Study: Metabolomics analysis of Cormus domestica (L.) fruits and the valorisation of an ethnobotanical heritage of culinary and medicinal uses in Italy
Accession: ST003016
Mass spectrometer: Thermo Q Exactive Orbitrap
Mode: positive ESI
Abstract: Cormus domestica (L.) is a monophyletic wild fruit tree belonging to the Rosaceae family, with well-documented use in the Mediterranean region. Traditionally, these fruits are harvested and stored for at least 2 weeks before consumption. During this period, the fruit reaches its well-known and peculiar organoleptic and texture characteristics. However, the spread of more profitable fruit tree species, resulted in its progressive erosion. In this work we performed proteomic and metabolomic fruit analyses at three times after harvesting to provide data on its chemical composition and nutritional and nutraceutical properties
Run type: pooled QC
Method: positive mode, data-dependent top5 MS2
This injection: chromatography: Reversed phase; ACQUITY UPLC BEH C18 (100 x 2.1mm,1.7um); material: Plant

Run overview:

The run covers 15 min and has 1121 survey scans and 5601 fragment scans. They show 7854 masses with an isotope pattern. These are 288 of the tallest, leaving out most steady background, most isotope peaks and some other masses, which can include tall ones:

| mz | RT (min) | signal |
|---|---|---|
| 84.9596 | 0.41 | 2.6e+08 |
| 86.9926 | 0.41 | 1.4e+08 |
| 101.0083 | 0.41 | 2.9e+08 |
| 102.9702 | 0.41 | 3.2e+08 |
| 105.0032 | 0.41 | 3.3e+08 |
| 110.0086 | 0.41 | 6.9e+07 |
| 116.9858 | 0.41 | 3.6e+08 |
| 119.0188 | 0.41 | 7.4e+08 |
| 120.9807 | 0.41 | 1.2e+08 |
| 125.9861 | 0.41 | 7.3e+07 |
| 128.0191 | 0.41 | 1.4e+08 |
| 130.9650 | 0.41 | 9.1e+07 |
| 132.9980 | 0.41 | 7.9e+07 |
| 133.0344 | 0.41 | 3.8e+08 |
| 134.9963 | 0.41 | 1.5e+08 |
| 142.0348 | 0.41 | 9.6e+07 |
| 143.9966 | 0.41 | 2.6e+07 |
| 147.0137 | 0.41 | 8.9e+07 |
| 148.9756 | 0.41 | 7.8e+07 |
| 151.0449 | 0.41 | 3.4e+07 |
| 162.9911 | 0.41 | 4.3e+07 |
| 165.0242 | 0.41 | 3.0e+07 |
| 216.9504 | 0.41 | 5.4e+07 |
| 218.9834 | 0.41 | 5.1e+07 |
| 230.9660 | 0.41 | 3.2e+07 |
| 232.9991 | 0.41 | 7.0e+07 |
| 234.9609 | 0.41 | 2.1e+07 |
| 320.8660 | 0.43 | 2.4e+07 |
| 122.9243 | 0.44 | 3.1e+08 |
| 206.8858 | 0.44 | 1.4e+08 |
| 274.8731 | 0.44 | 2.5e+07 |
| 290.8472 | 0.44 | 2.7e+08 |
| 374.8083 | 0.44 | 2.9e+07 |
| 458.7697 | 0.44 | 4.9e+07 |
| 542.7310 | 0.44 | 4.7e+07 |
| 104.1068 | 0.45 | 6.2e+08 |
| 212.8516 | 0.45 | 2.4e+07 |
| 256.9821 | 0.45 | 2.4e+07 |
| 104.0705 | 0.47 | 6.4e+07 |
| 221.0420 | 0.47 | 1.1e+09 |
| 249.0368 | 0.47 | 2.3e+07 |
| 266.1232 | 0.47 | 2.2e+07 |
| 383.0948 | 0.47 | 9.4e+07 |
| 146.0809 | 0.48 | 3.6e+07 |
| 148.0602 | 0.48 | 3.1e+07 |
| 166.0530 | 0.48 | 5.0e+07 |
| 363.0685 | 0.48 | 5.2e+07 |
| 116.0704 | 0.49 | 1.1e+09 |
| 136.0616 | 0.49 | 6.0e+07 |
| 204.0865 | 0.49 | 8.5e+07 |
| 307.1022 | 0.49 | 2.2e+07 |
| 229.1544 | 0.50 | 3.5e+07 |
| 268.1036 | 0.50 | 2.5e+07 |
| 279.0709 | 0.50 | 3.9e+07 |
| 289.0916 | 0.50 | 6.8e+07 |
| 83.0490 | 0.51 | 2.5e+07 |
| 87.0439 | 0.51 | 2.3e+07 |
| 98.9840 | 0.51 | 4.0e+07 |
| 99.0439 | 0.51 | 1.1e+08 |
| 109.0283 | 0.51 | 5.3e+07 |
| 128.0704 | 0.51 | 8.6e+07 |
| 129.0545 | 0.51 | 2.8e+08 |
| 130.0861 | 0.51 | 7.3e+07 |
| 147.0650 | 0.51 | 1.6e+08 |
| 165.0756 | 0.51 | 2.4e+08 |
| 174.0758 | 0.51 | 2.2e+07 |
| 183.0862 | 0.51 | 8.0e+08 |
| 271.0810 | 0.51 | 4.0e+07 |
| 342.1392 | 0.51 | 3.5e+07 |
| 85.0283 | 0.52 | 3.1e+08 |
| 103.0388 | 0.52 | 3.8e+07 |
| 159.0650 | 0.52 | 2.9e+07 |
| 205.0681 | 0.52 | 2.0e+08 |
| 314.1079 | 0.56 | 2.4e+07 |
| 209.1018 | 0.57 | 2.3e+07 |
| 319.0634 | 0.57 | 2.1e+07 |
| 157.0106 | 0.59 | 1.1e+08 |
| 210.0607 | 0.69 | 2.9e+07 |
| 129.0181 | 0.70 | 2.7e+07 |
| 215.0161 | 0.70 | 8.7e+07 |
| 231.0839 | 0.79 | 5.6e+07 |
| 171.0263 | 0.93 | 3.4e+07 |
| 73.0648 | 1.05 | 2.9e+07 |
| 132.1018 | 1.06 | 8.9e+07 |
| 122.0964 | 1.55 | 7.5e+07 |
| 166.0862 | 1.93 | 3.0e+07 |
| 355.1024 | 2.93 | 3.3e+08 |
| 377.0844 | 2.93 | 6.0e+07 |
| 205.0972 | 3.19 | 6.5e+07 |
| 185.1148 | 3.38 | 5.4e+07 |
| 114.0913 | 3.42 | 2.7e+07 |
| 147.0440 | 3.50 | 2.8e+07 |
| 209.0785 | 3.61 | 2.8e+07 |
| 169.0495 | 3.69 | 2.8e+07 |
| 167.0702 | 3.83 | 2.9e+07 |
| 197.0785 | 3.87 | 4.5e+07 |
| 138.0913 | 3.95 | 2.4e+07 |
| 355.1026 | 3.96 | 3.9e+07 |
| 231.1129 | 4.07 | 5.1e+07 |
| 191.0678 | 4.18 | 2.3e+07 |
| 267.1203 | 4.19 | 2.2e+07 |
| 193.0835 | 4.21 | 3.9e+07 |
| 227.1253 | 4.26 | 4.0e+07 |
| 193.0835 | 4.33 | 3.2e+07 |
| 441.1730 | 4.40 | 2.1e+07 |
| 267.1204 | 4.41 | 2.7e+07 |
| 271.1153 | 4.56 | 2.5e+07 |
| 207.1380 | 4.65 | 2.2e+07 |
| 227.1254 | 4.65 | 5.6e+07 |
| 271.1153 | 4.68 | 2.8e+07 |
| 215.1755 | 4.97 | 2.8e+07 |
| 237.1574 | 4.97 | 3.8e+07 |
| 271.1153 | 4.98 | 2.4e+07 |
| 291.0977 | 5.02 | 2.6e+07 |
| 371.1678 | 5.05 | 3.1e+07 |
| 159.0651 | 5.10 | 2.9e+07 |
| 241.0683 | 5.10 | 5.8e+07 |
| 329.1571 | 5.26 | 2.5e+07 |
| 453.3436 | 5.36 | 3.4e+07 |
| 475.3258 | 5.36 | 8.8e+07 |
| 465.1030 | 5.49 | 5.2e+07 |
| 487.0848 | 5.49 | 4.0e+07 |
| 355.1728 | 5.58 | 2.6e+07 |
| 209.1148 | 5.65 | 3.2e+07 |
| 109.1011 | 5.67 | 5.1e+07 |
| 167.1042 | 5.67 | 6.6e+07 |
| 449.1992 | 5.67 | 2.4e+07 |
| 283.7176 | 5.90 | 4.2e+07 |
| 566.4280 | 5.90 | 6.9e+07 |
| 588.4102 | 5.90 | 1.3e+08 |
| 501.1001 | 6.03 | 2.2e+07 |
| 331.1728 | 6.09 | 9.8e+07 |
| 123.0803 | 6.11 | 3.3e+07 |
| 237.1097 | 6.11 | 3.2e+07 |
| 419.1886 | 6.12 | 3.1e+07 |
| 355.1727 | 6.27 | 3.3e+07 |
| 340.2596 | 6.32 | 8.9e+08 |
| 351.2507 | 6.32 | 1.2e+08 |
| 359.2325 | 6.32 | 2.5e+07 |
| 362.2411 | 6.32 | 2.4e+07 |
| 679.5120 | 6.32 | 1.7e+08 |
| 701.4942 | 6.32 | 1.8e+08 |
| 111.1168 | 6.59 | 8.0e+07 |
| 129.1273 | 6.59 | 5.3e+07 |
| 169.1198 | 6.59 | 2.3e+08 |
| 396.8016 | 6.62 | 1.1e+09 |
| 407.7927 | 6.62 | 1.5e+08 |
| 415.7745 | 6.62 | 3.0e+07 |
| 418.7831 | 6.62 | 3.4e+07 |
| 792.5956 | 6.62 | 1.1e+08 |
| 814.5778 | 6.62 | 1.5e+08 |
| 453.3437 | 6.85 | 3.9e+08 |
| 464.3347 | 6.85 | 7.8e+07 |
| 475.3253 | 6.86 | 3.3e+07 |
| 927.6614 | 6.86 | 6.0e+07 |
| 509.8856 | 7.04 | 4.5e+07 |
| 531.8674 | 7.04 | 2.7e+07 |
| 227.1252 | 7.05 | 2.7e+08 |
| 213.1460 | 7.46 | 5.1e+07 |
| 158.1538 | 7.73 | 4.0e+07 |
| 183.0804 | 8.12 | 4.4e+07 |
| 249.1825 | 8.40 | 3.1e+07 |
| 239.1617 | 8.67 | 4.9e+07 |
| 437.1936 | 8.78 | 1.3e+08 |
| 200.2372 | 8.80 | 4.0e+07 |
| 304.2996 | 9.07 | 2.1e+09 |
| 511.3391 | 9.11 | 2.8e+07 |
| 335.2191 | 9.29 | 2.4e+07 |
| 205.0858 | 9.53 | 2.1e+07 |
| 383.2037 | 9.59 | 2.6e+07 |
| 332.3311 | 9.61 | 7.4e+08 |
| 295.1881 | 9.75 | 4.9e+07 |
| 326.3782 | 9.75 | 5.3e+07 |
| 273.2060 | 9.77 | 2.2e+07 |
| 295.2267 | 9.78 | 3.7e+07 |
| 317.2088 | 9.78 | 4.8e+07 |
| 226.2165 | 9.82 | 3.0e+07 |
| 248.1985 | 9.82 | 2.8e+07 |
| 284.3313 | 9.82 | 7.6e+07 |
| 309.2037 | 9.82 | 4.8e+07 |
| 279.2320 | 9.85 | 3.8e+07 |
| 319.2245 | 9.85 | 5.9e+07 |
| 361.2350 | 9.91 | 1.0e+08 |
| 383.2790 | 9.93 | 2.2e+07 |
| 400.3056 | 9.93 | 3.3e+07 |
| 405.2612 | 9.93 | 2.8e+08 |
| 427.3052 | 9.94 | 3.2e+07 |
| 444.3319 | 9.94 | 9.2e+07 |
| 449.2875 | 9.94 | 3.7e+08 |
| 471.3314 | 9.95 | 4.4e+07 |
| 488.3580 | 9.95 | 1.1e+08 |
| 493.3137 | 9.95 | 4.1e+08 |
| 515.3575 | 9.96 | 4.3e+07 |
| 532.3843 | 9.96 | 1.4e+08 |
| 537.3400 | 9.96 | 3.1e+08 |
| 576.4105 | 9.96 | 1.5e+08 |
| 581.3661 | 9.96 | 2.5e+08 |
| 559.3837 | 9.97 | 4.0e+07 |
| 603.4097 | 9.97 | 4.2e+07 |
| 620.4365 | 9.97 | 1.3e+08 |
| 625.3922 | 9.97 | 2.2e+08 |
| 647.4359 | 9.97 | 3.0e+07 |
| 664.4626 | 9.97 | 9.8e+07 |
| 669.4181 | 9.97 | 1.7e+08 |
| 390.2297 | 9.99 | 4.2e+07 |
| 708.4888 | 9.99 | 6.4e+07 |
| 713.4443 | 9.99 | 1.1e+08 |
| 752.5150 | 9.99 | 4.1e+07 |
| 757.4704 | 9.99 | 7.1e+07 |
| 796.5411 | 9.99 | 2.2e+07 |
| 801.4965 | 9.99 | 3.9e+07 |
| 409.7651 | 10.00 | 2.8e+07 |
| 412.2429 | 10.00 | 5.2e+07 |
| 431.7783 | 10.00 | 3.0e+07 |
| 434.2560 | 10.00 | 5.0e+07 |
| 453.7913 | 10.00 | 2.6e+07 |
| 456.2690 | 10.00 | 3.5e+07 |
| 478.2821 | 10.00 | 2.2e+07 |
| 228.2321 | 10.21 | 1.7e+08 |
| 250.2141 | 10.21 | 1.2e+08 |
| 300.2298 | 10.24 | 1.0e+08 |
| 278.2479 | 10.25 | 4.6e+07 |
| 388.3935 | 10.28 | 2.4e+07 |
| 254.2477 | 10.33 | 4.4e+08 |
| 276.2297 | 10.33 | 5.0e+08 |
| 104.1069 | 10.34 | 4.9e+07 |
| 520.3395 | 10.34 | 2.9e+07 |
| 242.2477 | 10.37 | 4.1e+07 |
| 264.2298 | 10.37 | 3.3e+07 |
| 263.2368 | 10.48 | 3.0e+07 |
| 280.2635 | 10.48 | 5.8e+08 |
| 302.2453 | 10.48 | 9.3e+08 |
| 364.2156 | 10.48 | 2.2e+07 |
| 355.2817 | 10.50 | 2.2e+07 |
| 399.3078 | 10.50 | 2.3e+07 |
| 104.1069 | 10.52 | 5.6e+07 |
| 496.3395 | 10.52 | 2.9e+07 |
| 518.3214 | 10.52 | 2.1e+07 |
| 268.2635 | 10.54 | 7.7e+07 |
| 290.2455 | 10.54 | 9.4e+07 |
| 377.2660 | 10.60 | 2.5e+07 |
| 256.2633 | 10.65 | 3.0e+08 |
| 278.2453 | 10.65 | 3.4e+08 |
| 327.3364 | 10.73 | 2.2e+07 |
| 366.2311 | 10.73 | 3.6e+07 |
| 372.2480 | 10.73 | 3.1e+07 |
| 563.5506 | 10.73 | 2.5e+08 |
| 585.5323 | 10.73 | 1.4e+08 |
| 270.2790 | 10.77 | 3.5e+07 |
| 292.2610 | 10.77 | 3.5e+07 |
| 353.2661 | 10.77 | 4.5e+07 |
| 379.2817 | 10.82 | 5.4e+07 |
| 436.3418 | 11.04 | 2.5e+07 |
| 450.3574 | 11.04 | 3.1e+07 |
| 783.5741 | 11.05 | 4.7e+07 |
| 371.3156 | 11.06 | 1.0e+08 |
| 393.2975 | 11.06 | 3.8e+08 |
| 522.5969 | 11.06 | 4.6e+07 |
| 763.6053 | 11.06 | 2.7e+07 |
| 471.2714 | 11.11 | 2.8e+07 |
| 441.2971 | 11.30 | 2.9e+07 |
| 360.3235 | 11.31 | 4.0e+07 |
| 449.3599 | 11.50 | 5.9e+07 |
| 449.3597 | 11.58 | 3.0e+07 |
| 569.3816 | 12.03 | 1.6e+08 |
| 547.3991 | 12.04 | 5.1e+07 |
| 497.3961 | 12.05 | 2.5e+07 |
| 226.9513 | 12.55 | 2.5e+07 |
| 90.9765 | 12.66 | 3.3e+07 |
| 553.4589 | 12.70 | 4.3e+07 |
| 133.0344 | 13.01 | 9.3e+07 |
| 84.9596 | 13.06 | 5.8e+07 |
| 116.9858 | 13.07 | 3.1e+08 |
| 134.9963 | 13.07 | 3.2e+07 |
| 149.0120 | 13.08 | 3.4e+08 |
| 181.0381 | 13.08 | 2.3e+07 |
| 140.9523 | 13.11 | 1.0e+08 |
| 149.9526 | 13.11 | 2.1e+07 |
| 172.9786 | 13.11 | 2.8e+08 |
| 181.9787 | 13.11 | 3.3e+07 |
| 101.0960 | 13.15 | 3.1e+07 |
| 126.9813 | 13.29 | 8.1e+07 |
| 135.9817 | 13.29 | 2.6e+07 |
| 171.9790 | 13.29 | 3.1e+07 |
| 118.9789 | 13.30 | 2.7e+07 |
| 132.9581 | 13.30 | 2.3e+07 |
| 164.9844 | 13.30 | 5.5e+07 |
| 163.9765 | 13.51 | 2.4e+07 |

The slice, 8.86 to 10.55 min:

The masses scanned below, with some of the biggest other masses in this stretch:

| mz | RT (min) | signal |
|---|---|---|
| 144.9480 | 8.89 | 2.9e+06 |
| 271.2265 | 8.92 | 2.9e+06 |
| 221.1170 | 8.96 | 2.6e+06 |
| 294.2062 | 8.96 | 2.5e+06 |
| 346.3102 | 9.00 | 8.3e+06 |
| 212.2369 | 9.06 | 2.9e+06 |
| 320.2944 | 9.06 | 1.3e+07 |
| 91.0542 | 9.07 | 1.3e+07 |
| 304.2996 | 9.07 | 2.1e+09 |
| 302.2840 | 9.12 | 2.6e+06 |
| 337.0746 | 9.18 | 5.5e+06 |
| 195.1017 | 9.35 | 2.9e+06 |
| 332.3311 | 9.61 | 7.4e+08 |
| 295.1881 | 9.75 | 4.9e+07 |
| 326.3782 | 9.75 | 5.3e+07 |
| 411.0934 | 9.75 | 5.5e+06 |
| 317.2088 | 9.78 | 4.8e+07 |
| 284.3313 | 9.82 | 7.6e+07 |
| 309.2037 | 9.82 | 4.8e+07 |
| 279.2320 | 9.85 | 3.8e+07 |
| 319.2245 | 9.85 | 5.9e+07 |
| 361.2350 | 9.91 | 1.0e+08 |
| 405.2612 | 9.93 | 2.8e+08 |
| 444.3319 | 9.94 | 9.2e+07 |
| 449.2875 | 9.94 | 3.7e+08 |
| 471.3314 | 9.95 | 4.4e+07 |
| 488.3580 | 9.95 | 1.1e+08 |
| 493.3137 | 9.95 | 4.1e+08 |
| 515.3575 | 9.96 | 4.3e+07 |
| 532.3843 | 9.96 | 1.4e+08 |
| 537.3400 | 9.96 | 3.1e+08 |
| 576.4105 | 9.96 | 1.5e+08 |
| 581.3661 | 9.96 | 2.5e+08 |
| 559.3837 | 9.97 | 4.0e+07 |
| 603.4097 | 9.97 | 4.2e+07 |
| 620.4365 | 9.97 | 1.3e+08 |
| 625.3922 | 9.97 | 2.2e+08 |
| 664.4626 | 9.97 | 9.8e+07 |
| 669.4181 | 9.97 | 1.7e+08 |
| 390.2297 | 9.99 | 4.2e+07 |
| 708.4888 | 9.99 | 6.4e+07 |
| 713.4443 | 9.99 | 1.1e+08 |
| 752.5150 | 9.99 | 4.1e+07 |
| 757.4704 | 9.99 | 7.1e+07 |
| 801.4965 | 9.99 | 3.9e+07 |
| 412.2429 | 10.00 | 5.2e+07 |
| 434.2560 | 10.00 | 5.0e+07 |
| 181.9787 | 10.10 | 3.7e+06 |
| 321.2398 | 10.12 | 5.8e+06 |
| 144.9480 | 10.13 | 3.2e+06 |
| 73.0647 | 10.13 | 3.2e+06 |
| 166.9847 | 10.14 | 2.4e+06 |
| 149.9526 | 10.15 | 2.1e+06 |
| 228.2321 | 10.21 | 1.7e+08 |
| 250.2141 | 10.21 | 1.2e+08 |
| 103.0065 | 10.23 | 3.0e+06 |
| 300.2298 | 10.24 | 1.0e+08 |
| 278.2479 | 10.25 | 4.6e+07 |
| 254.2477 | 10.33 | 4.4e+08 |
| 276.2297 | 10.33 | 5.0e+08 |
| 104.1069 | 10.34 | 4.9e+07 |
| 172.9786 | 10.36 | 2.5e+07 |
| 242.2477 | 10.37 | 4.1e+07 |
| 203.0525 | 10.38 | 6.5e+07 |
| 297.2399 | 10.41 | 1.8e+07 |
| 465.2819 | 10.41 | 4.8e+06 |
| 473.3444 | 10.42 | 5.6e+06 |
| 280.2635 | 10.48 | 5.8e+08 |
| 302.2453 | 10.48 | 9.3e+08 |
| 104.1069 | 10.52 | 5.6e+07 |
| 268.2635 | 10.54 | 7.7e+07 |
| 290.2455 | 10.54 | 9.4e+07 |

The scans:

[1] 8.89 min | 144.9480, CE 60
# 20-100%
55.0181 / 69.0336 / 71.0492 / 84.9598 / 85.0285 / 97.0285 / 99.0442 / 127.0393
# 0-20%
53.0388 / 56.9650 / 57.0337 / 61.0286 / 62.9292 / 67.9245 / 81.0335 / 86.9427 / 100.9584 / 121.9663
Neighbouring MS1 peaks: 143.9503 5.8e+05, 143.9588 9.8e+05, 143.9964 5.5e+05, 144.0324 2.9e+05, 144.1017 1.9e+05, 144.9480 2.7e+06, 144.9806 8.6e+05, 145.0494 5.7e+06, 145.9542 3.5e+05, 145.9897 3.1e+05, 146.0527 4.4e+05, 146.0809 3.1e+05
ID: Likely inorganic or metal-containing ion. A better scan would help confirm this. The spectrum may be mixed.

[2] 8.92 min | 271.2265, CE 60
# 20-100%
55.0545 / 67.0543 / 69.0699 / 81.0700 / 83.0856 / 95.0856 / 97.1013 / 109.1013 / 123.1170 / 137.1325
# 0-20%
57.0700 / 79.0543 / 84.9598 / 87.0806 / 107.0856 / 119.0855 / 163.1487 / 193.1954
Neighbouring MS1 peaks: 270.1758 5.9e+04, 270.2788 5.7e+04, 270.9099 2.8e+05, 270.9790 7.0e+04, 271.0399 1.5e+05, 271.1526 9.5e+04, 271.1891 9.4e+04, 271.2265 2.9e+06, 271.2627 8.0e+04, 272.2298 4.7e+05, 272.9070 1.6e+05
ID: Ion formula C16H31O3+; adduct and structure open.
Fragment ions: m/z 55.0545 C4H7+ | m/z 57.0700 C4H9+ | m/z 67.0543 C5H7+ | m/z 69.0699 C5H9+ | m/z 79.0543 C6H7+ | m/z 81.0700 C6H9+ | m/z 83.0856 C6H11+ | m/z 87.0806 C5H11O+ | m/z 95.0856 C7H11+ | m/z 97.1013 C7H13+ | m/z 107.0856 C8H11+ | m/z 109.1013 C8H13+ | m/z 119.0855 C9H11+ | m/z 123.1170 C9H15+ | m/z 137.1325 C10H17+ | m/z 193.1954 C14H25+ loss of C2H6O3

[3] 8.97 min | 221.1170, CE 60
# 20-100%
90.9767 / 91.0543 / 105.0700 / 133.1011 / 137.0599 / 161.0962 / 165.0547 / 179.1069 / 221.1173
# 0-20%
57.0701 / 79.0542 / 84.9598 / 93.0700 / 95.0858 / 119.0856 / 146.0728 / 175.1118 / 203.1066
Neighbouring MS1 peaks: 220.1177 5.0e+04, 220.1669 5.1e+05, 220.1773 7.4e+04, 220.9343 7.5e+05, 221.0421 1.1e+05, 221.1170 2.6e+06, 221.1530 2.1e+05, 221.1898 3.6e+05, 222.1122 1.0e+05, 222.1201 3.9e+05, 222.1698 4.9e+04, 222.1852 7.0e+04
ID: Ion formula C13H17O3+; adduct and structure open.
Fragment ions: m/z 57.0701 C4H9+ | m/z 79.0542 C6H7+ | m/z 91.0543 C7H7+ | m/z 93.0700 C7H9+ | m/z 95.0858 C7H11+ | m/z 105.0700 C8H9+ | m/z 119.0856 C9H11+ | m/z 133.1011 C10H13+ loss of C3H4O3 | m/z 137.0599 C8H9O2+ loss of C5H8O | m/z 146.0728 C10H10O+• | m/z 161.0962 C11H13O+ loss of C2H4O2 | m/z 165.0547 C9H9O3+ loss of C4H8 | m/z 175.1118 C12H15O+ loss of CH2O2 | m/z 179.1069 C11H15O2+ loss of C2H2O | m/z 203.1066 C13H15O2+ loss of H2O | m/z 221.1173 precursor

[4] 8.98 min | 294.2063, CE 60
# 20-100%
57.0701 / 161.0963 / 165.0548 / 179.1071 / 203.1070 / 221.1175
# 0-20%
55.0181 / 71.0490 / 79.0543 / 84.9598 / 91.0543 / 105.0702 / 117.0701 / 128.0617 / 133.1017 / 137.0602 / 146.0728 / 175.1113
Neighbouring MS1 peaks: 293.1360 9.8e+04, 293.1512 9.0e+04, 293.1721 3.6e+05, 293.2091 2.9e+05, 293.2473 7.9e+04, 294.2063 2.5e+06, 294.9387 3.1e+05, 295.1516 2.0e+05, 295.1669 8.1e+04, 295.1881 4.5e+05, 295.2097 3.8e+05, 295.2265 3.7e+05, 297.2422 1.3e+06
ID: Ion formula C17H28NO3+; adduct and structure open.
Fragment ions: m/z 55.0181 C3H3O+ | m/z 57.0701 C4H9+ | m/z 79.0543 C6H7+ | m/z 91.0543 C7H7+ | m/z 105.0702 C8H9+ | m/z 117.0701 C9H9+ | m/z 133.1017 C10H13+ | m/z 137.0602 C8H9O2+ | m/z 161.0963 C11H13O+ | m/z 165.0548 C9H9O3+ | m/z 175.1113 C12H15O+ | m/z 179.1071 C11H15O2+ | m/z 221.1175 C13H17O3+ loss of C4H11N

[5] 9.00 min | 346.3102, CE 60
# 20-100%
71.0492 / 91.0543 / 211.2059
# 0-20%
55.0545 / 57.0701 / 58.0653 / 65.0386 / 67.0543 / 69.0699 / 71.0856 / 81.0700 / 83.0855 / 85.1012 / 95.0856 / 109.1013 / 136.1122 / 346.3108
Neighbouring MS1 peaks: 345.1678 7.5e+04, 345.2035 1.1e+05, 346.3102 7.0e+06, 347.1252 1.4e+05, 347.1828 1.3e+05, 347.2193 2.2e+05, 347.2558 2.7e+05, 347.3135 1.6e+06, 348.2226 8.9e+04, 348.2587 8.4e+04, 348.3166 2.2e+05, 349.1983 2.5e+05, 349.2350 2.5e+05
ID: Ion C23H40NO+, likely [M]+ of C23H40NO; structure open.
Fragment ions: m/z 57.0701 C4H9+ | m/z 65.0386 C5H5+ | m/z 67.0543 C5H7+ | m/z 69.0699 C5H9+ | m/z 71.0492 C4H7O+ | m/z 71.0856 C5H11+ | m/z 81.0700 C6H9+ | m/z 85.1012 C6H13+ | m/z 91.0543 C7H7+ | m/z 95.0856 C7H11+ | m/z 109.1013 C8H13+ | m/z 136.1122 C9H14N+ | m/z 211.2059 C14H27O+ | m/z 346.3108 precursor
Chance of each structure for C23H40NO [M]+: CCCCCCCCCC(=O)CCCC[N+](C)(C)Cc1ccccc1 (in silico) (19%) | not listed (81%)

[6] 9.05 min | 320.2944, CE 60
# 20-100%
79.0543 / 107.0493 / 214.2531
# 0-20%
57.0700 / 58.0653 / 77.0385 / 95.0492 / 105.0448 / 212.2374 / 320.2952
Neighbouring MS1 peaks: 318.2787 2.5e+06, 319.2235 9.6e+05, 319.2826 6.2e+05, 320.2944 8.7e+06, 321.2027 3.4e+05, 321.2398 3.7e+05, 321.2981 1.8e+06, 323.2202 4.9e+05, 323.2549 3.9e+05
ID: Ion C21H38NO+, likely [M]+ of C21H38NO; structure open.
Fragment ions: m/z 58.0653 C3H8N+ | m/z 79.0543 C6H7+ | m/z 95.0492 C6H7O+ | m/z 107.0493 C7H7O+ | m/z 212.2374 C14H30N+ | m/z 214.2531 C14H32N+ | m/z 320.2952 precursor
Chance of each structure for C21H38NO [M]+: dodecyl-[(3-hydroxyphenyl)methyl]-dimethylazanium, CCCCCCCCCCCC[N+](C)(C)Cc1cccc(O)c1 (15%) | CCCCCCCCCCCC[N+](C)(C)Cc1ccc(O)cc1 (in silico) (14%) | dodecyl-[(2-hydroxyphenyl)methyl]-dimethylazanium, CCCCCCCCCCCC[N+](C)(C)Cc1ccccc1O (12%) | not listed (59%)

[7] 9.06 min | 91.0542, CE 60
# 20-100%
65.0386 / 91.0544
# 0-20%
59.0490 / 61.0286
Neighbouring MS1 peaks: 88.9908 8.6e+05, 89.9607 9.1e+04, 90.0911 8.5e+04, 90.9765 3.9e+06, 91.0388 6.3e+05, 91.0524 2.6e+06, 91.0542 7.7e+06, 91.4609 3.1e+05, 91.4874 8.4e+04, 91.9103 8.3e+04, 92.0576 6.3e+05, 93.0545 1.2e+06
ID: Ion formula C7H7+; adduct and structure open. May be an in-source fragment.
Fragment ions: m/z 65.0386 C5H5+ loss of C2H2 | m/z 91.0544 precursor

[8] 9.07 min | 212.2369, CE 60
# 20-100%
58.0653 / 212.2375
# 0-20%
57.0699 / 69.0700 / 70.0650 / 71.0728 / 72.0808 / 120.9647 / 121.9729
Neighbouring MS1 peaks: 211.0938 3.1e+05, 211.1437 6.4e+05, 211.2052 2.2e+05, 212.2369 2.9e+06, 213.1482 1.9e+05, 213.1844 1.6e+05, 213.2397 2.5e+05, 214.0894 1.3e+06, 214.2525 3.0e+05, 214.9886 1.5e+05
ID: Ion formula C14H30N+; adduct and structure open.
Fragment ions: m/z 57.0699 C4H9+ | m/z 58.0653 C3H8N+ | m/z 70.0650 C4H8N+ | m/z 72.0808 C4H10N+ | m/z 212.2375 precursor
Chance of each structure: CCCCCCCCC1CCC[N+]1(C)C as [M]+ (in silico) (11%) | CCCCCCCCCCC1C[N+]1(C)C as [M]+ (in silico) (5%) | 1-(dimethylamino)dodecan-2-ol, CCCCCCCCCCC(O)CN(C)C as [M+H-H2O]+ (3%) | not listed (81%)

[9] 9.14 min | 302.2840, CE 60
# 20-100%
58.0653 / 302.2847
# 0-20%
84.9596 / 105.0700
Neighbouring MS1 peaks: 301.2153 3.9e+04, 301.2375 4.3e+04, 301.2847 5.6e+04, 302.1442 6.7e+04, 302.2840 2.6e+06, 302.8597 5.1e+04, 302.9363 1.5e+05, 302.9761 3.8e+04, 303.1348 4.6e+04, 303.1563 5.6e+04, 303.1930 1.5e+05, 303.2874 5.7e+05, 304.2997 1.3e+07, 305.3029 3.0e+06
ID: Ion formula C21H36N+; adduct and structure open.
Fragment ions: m/z 58.0653 C3H8N+ | m/z 105.0700 C8H9+ | m/z 302.2847 precursor

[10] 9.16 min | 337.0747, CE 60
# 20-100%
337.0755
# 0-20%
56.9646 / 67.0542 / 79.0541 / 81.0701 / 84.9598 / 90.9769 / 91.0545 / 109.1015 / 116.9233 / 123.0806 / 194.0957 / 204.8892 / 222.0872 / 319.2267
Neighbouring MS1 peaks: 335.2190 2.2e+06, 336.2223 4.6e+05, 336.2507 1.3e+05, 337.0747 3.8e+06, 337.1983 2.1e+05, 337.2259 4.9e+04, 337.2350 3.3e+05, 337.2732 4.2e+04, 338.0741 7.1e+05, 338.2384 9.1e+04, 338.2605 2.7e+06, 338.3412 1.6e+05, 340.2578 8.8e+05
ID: By mass alone: 123.0806 C8H11O+, 109.1015 C8H13+, 91.0545 C7H7+, 81.0701 C6H9+, 79.0541 C6H7+, 67.0542 C5H7+. Commonly read as 91.0545 (benzyl or tropylium), though other structures fit. Formula: undetermined. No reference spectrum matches.

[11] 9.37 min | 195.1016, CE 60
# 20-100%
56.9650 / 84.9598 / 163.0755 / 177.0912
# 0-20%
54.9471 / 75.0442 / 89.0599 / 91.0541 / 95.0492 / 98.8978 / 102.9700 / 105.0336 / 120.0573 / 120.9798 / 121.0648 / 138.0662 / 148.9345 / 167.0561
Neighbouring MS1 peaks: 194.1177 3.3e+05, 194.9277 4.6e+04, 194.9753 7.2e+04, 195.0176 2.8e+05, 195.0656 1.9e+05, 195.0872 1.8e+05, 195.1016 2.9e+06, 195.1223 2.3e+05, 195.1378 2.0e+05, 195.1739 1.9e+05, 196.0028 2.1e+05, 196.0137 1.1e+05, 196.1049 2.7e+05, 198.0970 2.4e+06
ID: Ion C11H15O3+, likely [M+H]+ of C11H14O3; structure open.
Fragment ions: m/z 75.0442 C3H7O2+ | m/z 91.0541 C7H7+ | m/z 95.0492 C6H7O+ | m/z 105.0336 C7H5O+ loss of C4H10O2 | m/z 121.0648 C8H9O+ loss of C3H6O2 | m/z 163.0755 C10H11O2+ loss of CH4O | m/z 177.0912 C11H13O2+ loss of H2O
Chance of each structure for C11H14O3 [M+H]+: 1-[4-(dimethoxymethyl)phenyl]ethanone, COC(OC)c1ccc(C(C)=O)cc1 (17%) | not listed (83%)

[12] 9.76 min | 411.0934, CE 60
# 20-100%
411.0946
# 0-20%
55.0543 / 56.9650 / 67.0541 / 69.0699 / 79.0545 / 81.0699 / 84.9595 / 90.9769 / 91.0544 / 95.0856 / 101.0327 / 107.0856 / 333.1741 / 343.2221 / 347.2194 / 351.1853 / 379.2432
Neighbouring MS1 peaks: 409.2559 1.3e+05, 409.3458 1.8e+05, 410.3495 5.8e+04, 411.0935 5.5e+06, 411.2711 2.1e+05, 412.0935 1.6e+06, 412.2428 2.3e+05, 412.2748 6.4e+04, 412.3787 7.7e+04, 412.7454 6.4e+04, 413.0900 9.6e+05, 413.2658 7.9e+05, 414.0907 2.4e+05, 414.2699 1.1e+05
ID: By mass alone: 107.0856 C8H11+, 95.0856 C7H11+, 91.0544 C7H7+, 81.0699 C6H9+, 79.0545 C6H7+, 69.0699 C5H9+, 67.0541 C5H7+, 55.0543 C4H7+. Commonly read as 91.0544 (benzyl or tropylium), though other structures fit. Formula: undetermined. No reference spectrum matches.

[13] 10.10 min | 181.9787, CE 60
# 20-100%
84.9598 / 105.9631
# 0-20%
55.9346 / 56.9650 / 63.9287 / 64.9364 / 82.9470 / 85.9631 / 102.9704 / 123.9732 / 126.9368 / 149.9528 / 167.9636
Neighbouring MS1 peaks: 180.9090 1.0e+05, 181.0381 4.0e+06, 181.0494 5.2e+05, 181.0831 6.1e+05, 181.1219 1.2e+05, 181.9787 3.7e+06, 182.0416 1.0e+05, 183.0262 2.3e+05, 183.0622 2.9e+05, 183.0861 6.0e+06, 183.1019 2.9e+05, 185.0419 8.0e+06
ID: Likely inorganic or metal-containing ion.

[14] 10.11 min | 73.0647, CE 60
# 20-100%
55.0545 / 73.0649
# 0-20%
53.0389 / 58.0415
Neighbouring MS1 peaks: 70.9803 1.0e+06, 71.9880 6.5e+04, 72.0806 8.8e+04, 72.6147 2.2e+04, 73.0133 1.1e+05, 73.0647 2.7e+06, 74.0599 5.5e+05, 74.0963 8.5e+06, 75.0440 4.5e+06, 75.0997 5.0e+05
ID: Ion C4H9O+, likely [M+H]+ of C4H8O; structure open. Likely class: Organooxygen compounds.
Fragment ions: m/z 55.0545 C4H7+ loss of H2O | m/z 73.0649 precursor
Chance of each structure for C4H8O [M+H]+: Butanone, CCC(C)=O (33%) | 2-methylpropanal, CC(C)C=O (11%) | not listed (56%)

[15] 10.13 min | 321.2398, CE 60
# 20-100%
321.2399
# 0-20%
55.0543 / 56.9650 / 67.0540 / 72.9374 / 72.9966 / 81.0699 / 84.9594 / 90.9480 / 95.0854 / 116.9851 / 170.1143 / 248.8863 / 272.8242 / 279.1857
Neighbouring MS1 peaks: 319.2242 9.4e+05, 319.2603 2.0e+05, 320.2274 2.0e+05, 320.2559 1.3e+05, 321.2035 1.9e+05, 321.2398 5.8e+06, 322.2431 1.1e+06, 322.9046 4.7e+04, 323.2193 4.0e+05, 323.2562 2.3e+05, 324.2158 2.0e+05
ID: Ion formula probably C18H34NaO3+. The call may need more than this one scan.

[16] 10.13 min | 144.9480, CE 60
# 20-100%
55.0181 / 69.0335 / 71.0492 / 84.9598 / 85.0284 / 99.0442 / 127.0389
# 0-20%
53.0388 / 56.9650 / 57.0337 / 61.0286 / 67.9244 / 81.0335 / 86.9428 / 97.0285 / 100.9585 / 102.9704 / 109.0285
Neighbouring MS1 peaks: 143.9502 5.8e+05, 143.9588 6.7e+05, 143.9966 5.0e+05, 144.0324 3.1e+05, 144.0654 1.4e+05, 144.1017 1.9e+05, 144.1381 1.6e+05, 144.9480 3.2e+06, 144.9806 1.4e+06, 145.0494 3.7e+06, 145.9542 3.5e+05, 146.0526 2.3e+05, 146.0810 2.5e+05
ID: Likely inorganic or metal-containing ion. The spectrum may be mixed.

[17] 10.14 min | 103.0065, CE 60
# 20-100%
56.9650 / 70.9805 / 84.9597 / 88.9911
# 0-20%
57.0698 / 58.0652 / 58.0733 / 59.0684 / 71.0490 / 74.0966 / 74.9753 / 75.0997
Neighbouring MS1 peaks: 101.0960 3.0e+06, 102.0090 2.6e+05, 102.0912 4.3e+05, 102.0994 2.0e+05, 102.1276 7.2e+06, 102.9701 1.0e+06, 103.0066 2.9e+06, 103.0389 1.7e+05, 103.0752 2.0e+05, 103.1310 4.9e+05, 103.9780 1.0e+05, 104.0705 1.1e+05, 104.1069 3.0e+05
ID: Probably not a sample metabolite as such: calcium adduct ion, CaC2H7O2+.

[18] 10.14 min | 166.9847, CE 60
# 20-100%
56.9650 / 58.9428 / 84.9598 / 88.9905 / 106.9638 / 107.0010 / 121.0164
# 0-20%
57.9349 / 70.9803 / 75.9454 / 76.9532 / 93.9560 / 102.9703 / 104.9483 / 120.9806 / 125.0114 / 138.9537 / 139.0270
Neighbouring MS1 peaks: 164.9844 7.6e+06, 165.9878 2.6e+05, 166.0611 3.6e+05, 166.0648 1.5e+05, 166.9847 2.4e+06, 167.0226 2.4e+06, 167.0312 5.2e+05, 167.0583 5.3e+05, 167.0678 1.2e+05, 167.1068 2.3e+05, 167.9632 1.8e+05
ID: Likely inorganic or metal-containing ion. The spectrum may be mixed.

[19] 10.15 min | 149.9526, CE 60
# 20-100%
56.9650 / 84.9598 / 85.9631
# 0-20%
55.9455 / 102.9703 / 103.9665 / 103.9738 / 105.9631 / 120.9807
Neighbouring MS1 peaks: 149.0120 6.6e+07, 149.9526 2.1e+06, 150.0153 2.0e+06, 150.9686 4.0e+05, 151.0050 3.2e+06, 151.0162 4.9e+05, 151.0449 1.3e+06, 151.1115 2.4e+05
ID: Likely inorganic or metal-containing ion. The spectrum may be mixed.

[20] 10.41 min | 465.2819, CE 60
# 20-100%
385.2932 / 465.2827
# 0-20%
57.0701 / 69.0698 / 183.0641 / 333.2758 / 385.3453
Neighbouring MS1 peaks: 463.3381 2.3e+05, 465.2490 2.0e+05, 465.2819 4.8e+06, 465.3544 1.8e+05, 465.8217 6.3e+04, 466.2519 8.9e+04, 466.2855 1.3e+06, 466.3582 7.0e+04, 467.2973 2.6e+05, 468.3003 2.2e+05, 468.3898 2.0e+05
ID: Ion formula probably C24H42NaO7+. A better scan would help confirm this.

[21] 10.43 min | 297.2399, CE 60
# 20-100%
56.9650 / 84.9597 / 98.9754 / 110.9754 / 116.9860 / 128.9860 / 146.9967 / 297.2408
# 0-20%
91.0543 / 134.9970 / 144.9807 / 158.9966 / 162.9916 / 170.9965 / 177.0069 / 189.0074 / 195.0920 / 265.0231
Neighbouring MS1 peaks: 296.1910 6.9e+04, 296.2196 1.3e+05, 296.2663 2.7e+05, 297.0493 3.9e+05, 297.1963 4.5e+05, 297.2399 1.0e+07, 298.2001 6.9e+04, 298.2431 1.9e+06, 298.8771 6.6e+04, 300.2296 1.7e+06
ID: By mass alone: 91.0543 C7H7+. Formula: undetermined. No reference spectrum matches.

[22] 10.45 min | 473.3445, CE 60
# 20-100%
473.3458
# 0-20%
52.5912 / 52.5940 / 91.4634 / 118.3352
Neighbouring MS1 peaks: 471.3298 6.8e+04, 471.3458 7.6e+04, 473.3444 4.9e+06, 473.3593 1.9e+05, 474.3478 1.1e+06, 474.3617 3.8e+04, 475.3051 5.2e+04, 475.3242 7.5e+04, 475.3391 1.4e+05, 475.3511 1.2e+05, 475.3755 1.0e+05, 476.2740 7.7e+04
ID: Ion formula probably C24H50NaO7+. This ion alone may not settle the call.

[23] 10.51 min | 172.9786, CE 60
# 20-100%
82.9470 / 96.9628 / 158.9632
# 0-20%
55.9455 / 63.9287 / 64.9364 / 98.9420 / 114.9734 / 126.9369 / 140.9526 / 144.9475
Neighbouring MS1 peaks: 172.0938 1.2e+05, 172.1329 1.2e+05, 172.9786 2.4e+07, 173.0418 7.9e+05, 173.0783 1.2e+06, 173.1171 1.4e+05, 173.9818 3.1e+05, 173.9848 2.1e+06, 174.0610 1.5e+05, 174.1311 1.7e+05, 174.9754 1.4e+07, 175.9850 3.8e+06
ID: Likely inorganic or metal-containing ion.

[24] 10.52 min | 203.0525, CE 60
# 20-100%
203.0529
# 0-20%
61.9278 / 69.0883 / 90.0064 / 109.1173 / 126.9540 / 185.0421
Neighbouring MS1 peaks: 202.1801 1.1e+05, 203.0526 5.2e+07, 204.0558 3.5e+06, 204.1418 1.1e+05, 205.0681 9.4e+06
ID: Ion formula probably C6H12NaO6+. A better scan would help confirm this.

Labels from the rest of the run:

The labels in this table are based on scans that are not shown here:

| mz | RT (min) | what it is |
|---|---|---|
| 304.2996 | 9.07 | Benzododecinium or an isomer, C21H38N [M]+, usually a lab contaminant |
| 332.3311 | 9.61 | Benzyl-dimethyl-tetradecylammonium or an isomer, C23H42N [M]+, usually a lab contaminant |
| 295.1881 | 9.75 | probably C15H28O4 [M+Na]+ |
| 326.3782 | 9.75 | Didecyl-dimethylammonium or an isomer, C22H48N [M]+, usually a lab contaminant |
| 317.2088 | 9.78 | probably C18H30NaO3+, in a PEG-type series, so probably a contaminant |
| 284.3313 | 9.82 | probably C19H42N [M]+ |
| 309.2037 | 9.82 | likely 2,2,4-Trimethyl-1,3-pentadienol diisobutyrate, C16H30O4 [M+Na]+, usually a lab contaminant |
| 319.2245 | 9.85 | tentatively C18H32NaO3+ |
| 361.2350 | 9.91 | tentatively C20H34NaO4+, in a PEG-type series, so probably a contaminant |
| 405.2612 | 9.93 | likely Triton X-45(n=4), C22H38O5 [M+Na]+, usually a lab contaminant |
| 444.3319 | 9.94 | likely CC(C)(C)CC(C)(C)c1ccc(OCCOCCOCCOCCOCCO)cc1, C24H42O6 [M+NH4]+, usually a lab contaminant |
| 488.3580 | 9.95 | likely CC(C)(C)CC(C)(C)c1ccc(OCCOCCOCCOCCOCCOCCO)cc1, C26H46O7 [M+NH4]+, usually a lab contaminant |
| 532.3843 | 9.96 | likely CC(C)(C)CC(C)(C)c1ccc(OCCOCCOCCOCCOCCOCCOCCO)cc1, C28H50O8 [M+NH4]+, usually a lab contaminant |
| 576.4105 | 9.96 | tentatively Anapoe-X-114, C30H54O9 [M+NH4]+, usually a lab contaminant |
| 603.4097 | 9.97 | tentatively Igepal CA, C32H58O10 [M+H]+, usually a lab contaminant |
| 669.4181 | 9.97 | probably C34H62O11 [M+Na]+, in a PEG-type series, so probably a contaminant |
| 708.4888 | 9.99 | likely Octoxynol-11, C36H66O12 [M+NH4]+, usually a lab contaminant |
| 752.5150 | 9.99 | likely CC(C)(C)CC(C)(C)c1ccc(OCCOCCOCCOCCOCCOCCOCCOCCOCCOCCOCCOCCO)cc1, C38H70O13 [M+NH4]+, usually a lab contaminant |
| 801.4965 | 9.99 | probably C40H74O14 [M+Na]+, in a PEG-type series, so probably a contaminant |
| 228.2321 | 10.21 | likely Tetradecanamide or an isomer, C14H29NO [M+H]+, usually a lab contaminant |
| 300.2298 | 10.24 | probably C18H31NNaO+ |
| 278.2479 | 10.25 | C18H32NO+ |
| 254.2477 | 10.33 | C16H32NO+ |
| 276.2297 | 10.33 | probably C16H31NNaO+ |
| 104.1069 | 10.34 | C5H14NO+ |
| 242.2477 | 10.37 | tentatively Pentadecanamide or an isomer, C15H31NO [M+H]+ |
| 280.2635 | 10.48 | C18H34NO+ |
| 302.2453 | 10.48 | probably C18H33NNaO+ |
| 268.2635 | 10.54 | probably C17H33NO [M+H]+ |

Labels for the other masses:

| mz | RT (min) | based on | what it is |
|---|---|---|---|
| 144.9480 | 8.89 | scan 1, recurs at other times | probably an inorganic or metal-containing ion (perhaps background, or a peak's tail) |
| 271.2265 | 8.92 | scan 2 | C16H31O3+ |
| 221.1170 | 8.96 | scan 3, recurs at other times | C13H17O3+ (perhaps background, or a peak's tail) |
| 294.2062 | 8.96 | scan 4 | C17H28NO3+ |
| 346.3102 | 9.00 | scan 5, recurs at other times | probably C23H40NO [M]+ (perhaps background, or a peak's tail) |
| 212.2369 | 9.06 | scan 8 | C14H30N+ |
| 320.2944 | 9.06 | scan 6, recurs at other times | probably C21H38NO [M]+ (perhaps background, or a peak's tail) |
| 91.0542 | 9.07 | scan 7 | probably C7H7+ |
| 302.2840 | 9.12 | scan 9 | C21H36N+ |
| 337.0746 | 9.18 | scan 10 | unassigned |
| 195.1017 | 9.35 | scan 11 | probably C11H14O3 [M+H]+ |
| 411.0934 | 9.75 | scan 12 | unassigned |
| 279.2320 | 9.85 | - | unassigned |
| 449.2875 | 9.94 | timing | probably [M+Na]+ of the molecule that gives 444.3319 (likely CC(C)(C)CC(C)(C)c1ccc(OCCOCCOCCOCCOCCO)cc1), usually a lab contaminant |
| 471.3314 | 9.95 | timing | probably [M+H]+ of the molecule that gives 488.3580 (C26H46O7), usually a lab contaminant |
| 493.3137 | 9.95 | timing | probably [M+Na]+ of the molecule that gives 488.3580 (C26H46O7), usually a lab contaminant |
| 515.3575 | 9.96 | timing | probably [M+H]+ of the molecule that gives 532.3843 (C28H50O8), usually a lab contaminant |
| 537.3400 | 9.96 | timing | probably [M+Na]+ of the molecule that gives 532.3843 (C28H50O8), usually a lab contaminant |
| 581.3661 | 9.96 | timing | probably [M+Na]+ of the molecule that gives 576.4105 (tentatively Anapoe-X-114), usually a lab contaminant |
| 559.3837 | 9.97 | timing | probably [M+H]+ of the molecule that gives 576.4105 (tentatively Anapoe-X-114), usually a lab contaminant |
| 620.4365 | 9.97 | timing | probably [M+NH4]+ of the molecule that gives 603.4097 (tentatively Igepal CA), usually a lab contaminant |
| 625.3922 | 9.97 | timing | probably [M+Na]+ of the molecule that gives 603.4097 (tentatively Igepal CA), usually a lab contaminant |
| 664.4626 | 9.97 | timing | probably [M+NH4]+ of the molecule that gives 669.4181 (C34H62O11), in a PEG-type series, so probably a contaminant |
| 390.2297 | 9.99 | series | likely an ethoxylated polymer, in a series with steps of C2H4O |
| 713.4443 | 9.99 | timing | probably [M+Na]+ of the molecule that gives 708.4888 (likely Octoxynol-11), usually a lab contaminant |
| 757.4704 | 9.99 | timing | probably [M+Na]+ of the molecule that gives 752.5150 (C38H70O13), usually a lab contaminant |
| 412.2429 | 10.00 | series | likely an ethoxylated polymer, in a series with steps of C2H4O |
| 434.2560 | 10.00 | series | likely an ethoxylated polymer, in a series with steps of C2H4O |
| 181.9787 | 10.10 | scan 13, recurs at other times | probably an inorganic or metal-containing ion (perhaps background, or a peak's tail) |
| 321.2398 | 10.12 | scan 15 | tentatively C18H34NaO3+ |
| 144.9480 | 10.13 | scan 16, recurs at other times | probably an inorganic or metal-containing ion (perhaps background, or a peak's tail) |
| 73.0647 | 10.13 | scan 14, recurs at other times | probably C4H8O [M+H]+ (perhaps background, or a peak's tail) |
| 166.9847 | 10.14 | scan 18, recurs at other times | probably an inorganic or metal-containing ion (perhaps background, or a peak's tail) |
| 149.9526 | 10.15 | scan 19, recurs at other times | probably an inorganic or metal-containing ion (perhaps background, or a peak's tail) |
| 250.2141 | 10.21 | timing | probably [M+Na]+ of the molecule that gives 228.2321 (likely Tetradecanamide or an isomer), usually a lab contaminant |
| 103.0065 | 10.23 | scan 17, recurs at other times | probably a calcium adduct ion (perhaps background, or a peak's tail) |
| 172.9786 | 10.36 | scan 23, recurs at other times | probably an inorganic or metal-containing ion (perhaps background, or a peak's tail) |
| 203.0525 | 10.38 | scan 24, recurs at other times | tentatively C6H12NaO6+ (perhaps background, or a peak's tail) |
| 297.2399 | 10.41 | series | likely an ethoxylated polymer, in a series with steps of C2H4O |
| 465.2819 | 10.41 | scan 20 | tentatively C24H42NaO7+ |
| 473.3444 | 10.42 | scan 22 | tentatively C24H50NaO7+ |
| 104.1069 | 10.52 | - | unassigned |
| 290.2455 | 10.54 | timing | probably [M+Na]+ of the molecule that gives 268.2635 (C17H33NO) |

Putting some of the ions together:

- At 9.94 min, 2 masses probably come from one molecule, likely CC(C)(C)CC(C)(C)c1ccc(OCCOCCOCCOCCOCCO)cc1 (C24H42O6), usually a lab contaminant: 444.3319 [M+NH4]+ and 449.2875 [M+Na]+.
- At 9.95 min, 3 masses probably come from one molecule, likely CC(C)(C)CC(C)(C)c1ccc(OCCOCCOCCOCCOCCOCCO)cc1 (C26H46O7), usually a lab contaminant: 488.3580 [M+NH4]+, 471.3314 [M+H]+ and 493.3137 [M+Na]+.
- At 9.96 min, 3 masses probably come from one molecule, likely CC(C)(C)CC(C)(C)c1ccc(OCCOCCOCCOCCOCCOCCOCCO)cc1 (C28H50O8), usually a lab contaminant: 532.3843 [M+NH4]+, 515.3575 [M+H]+ and 537.3400 [M+Na]+.
- At 9.96 min, 3 masses probably come from one molecule, tentatively Anapoe-X-114 (C30H54O9), usually a lab contaminant: 576.4105 [M+NH4]+, 559.3837 [M+H]+ and 581.3661 [M+Na]+.
- At 9.97 min, 3 masses probably come from one molecule, tentatively Igepal CA (C32H58O10), usually a lab contaminant: 603.4097 [M+H]+, 625.3922 [M+Na]+ and 620.4365 [M+NH4]+.
- At 9.97 min, 2 masses probably come from one molecule, C34H62O11, in a PEG-type series, so probably a contaminant: 669.4181 [M+Na]+ and 664.4626 [M+NH4]+.
- At 9.99 min, 2 masses probably come from one molecule, likely Octoxynol-11 (C36H66O12), usually a lab contaminant: 708.4888 [M+NH4]+ and 713.4443 [M+Na]+.
- At 9.99 min, 2 masses probably come from one molecule, likely CC(C)(C)CC(C)(C)c1ccc(OCCOCCOCCOCCOCCOCCOCCOCCOCCOCCOCCOCCO)cc1 (C38H70O13), usually a lab contaminant: 752.5150 [M+NH4]+ and 757.4704 [M+Na]+.
- At 10.21 min, 2 masses probably come from one molecule, likely Tetradecanamide or an isomer (C14H29NO), usually a lab contaminant: 228.2321 [M+H]+ and 250.2141 [M+Na]+.
- At 10.54 min, 2 masses probably come from one molecule, C17H33NO: 268.2635 [M+H]+ and 290.2455 [M+Na]+.